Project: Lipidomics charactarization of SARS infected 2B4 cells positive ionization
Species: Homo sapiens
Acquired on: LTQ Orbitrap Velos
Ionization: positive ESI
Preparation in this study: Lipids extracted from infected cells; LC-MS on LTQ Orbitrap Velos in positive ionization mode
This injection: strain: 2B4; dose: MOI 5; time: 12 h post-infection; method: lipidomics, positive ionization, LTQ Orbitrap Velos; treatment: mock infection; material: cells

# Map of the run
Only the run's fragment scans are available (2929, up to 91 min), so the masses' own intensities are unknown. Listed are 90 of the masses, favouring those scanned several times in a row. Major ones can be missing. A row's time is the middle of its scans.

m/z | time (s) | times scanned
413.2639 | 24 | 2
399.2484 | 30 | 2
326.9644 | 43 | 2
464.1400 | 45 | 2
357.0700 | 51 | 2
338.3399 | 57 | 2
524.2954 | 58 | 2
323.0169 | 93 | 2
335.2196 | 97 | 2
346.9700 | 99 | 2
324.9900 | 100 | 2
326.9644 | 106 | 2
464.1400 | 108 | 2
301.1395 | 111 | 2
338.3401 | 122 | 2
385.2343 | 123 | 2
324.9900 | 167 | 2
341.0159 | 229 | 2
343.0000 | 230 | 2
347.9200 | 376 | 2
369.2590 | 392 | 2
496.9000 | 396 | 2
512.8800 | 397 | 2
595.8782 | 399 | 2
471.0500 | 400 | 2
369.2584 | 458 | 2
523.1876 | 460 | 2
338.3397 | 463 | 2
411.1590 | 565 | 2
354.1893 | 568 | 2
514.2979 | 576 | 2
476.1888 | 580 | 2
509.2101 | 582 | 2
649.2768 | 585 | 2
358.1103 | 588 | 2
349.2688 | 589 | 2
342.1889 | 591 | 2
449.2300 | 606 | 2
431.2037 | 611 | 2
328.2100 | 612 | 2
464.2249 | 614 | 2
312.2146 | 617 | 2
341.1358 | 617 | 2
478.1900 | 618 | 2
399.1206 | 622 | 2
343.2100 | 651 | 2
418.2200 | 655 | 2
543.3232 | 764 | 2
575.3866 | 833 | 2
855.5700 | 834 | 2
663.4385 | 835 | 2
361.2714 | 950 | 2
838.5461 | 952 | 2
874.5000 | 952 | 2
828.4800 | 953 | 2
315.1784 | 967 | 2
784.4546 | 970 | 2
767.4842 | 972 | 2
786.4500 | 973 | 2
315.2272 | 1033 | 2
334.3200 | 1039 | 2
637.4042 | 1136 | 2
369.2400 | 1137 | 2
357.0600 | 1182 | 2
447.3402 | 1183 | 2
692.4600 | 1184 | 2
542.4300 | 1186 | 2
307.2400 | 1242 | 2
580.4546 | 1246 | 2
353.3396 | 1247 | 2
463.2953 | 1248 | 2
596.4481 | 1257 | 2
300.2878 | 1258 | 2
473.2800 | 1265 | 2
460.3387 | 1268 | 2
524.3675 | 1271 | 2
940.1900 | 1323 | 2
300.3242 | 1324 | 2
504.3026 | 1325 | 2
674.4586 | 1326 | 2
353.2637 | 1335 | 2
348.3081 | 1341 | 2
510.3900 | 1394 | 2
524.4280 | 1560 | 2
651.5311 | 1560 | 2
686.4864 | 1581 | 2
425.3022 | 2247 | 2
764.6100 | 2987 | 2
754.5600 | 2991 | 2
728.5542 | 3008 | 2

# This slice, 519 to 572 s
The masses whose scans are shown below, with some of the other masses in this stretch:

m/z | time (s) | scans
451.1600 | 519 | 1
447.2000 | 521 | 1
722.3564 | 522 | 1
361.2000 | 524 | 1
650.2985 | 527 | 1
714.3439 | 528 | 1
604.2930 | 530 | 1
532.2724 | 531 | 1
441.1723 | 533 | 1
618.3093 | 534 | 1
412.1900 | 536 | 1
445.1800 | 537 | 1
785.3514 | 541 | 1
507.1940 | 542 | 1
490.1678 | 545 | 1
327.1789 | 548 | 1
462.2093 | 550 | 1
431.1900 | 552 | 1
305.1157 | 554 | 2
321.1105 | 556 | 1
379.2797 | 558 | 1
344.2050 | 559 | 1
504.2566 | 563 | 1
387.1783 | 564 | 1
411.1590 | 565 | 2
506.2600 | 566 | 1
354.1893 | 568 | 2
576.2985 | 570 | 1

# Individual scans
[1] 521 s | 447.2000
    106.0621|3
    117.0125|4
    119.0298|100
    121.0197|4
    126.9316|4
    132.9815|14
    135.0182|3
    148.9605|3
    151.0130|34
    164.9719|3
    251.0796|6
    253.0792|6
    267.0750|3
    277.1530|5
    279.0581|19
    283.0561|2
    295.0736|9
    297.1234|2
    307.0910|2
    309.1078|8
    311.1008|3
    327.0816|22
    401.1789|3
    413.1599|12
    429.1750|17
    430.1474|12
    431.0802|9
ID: Ion formula probably C24H31O8+. A better scan would help confirm this. Some main peaks are unassigned, so the spectrum may be mixed.

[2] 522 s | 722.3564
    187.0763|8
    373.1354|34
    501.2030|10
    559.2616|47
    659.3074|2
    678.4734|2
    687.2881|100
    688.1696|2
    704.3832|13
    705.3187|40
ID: Ion formula probably C33H56NO16+. A better scan would help confirm this.

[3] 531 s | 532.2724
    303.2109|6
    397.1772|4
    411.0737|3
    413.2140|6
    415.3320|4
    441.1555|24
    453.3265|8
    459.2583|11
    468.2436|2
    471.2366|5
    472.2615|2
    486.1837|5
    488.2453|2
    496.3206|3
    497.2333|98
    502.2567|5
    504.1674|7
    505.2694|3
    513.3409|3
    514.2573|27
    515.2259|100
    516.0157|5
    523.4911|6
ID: Ion formula probably C25H42NO11+. This ion alone may not settle the call.
Peaks: 303.2109 C23H27+; 413.2140 C21H33O8+; 459.2583 C23H39O9+ (loss of C2H3NO2); 497.2333 C25H37O10+ (loss of H2O + NH3); 502.2567 C24H40NO10+ (loss of CH2O); 514.2573 C25H40NO10+ (loss of H2O)

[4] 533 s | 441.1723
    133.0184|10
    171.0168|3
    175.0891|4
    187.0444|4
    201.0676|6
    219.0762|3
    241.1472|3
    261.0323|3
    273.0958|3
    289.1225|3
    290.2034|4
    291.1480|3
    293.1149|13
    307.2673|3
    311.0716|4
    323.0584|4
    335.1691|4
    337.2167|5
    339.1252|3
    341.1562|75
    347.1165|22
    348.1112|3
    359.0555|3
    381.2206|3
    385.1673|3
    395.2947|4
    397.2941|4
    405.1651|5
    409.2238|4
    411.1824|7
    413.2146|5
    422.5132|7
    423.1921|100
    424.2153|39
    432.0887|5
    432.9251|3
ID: Ion formula probably C21H29O10+. A better scan would help confirm this. Some main peaks are unassigned, so the spectrum may be mixed.

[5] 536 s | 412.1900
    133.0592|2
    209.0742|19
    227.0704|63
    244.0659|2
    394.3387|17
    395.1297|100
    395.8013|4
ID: The ion is C21H31ClNO5+. A better scan would help confirm this. Some main peaks are unassigned, so the spectrum may be mixed.

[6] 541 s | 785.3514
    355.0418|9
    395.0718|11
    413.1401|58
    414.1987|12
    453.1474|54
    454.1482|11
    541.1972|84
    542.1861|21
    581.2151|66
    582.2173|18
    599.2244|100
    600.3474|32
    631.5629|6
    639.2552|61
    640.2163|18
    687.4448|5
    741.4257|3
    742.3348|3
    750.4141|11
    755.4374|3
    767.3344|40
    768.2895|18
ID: Ion C36H58NaO17+, likely [M+Na]+ of C36H58O17; structure open. Likely class: Carboxylic acids and derivatives. A better scan would help confirm this.
Peaks: 453.1474 C14H29O16+; 581.2151 C26H38NaO13+; 639.2552 C29H44NaO14+; 767.3344 C36H56NaO16+ (loss of H2O)

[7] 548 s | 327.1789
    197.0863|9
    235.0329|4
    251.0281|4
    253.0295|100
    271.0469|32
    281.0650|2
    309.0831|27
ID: Ion formula probably C17H27O6+. A better scan would help confirm this. Some main peaks are unassigned, so the spectrum may be mixed.

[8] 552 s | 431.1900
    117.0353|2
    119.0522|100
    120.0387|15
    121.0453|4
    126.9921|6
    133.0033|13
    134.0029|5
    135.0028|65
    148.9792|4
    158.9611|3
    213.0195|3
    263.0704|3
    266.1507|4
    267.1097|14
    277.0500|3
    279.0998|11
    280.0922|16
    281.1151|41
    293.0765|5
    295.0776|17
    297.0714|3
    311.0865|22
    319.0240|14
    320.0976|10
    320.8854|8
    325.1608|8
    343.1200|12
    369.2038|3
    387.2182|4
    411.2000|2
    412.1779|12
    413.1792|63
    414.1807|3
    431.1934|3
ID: Mass differences fit H2O to 413.1792. Ranked ion formulas (unconfirmed): C22H25F2N4O3+ 0.22; C24H26F3N2O2+ 0.09.

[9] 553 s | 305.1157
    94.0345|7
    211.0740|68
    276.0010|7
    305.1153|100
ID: Ion formula probably C20H17O3+. A better scan would help confirm this.
Peaks: 211.0740 C14H11O2+ (loss of C6H6O); 305.1153 C20H17O3+ (precursor)

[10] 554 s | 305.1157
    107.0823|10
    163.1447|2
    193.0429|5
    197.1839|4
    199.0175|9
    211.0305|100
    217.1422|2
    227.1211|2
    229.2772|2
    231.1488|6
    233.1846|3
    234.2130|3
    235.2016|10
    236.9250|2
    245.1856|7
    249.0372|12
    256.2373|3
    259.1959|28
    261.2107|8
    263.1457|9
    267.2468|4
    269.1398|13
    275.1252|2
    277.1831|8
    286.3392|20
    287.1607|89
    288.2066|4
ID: The ion is C20H17O3+. A better scan would help confirm this. Some main peaks are unassigned, so the spectrum may be mixed.

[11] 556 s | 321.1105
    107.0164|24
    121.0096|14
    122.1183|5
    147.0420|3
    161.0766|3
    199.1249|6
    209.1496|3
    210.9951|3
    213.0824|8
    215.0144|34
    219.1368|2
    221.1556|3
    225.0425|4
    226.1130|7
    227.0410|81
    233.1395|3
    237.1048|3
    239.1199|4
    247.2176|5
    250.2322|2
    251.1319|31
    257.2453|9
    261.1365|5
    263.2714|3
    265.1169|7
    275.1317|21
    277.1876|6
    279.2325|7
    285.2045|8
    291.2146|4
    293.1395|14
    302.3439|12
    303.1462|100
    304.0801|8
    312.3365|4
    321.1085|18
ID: The ion is C20H17O4+. A better scan would help confirm this. Some main peaks are unassigned, so the spectrum may be mixed.

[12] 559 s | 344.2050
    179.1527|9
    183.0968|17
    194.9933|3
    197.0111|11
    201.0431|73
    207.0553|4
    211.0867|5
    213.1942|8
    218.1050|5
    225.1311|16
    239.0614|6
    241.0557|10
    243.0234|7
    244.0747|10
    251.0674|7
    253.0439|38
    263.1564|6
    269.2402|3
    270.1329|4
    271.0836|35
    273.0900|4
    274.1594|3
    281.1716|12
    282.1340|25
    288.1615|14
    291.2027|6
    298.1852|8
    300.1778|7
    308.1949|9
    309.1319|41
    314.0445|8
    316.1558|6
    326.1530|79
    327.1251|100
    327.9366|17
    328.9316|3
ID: Ion formula probably C17H30NO6+. A better scan would help confirm this. Some main peaks are unassigned, so the spectrum may be mixed.

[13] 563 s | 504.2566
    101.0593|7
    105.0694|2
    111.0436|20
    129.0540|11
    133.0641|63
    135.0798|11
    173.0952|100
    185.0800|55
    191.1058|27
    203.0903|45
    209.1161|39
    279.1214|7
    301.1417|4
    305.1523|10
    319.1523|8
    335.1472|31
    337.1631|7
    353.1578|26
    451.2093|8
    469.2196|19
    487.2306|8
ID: Ion C27H38NO8+, likely [M+NH4]+ of C27H34O8; structure open.
Candidates for C27H34O8 [M+NH4]+, with the chance of each: CC(C)(c1ccc(OCC(O)COC(=O)CCCCC(=O)O)cc1)c1ccc(OCC2CO2)cc1 (in silico): 18%; none of these: 82%
Peaks: 101.0593 C5H9O2+; 111.0436 C6H7O2+; 129.0540 C6H9O3+; 133.0641 C9H9O+; 135.0798 C9H11O+; 173.0952 C12H13O+; 185.0800 C9H13O4+; 191.1058 C12H15O2+; 203.0903 C9H15O5+; 209.1161 C12H17O3+; 279.1214 C15H19O5+; 319.1523 C18H23O5+; 335.1472 C18H23O6+; 337.1631 C18H25O6+; 353.1578 C18H25O7+; 451.2093 C27H31O6+ (loss of 2 H2O + NH3); 469.2196 C27H33O7+ (loss of H2O + NH3); 487.2306 C27H35O8+ (loss of NH3)

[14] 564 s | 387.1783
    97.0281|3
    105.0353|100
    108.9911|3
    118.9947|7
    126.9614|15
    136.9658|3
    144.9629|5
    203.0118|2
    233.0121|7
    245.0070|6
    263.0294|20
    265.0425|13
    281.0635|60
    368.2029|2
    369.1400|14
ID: Ion formula probably C22H27O6+. A better scan would help confirm this. Some main peaks are unassigned, so the spectrum may be mixed.

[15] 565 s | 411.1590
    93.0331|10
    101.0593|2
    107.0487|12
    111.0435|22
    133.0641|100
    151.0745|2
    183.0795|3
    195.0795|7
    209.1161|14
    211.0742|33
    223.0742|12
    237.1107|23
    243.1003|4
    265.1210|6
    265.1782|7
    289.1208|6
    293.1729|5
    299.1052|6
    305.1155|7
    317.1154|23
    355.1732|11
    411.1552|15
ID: Ranked ion formulas (unconfirmed): C24H27O4S+ 0.19.

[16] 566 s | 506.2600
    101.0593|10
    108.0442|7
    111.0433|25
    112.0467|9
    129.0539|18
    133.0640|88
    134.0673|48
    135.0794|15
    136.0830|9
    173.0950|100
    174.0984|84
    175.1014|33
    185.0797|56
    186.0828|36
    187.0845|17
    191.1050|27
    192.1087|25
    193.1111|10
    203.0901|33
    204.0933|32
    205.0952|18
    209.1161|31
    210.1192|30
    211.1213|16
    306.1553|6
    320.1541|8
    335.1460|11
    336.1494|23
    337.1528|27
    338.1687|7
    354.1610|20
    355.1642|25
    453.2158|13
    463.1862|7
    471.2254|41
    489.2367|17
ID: Mass differences fit NH3 to 489.2367, H2O + NH3 to 471.2254.

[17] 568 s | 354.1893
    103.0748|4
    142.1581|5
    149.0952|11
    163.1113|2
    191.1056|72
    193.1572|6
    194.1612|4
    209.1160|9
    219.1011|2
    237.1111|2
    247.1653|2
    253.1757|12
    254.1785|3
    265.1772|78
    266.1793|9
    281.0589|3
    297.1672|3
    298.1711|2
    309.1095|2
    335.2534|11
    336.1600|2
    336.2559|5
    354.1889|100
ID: By mass alone: 142.1581 C9H20N+.

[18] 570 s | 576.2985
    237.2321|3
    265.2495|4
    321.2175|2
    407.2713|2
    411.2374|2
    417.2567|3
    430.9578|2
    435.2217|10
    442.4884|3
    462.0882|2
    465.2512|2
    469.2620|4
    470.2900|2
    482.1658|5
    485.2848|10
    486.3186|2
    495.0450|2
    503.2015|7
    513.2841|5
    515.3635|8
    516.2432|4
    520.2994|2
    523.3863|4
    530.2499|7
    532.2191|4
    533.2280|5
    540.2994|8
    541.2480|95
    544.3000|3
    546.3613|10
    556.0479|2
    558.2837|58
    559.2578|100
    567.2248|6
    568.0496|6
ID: Ranked ion formulas (unconfirmed): C27H46NO12+ 0.13.

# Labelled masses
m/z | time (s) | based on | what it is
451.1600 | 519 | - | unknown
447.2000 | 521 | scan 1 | tentatively C24H31O8+ (the spectrum may be mixed)
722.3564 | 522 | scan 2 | tentatively C33H56NO16+
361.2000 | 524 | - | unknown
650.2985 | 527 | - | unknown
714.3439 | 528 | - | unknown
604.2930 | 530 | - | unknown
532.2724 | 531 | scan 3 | tentatively C25H42NO11+
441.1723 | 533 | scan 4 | tentatively C21H29O10+ (the spectrum may be mixed)
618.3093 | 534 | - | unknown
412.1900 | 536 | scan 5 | probably C21H31ClNO5+ (the spectrum may be mixed)
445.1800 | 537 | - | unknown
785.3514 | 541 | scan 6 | probably C36H58O17 [M+Na]+
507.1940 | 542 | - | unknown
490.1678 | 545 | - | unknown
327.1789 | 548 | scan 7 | tentatively C17H27O6+ (the spectrum may be mixed)
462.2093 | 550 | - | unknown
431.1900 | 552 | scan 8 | unknown
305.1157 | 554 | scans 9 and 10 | tentatively C20H17O3+
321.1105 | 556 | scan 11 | probably C20H17O4+ (the spectrum may be mixed)
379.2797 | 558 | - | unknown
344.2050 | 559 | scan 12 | tentatively C17H30NO6+ (the spectrum may be mixed)
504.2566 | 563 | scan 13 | probably C27H34O8 [M+NH4]+
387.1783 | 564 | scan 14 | tentatively C22H27O6+ (the spectrum may be mixed)
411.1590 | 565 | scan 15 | unknown
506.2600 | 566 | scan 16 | unknown
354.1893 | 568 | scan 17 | unknown
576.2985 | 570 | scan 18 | unknown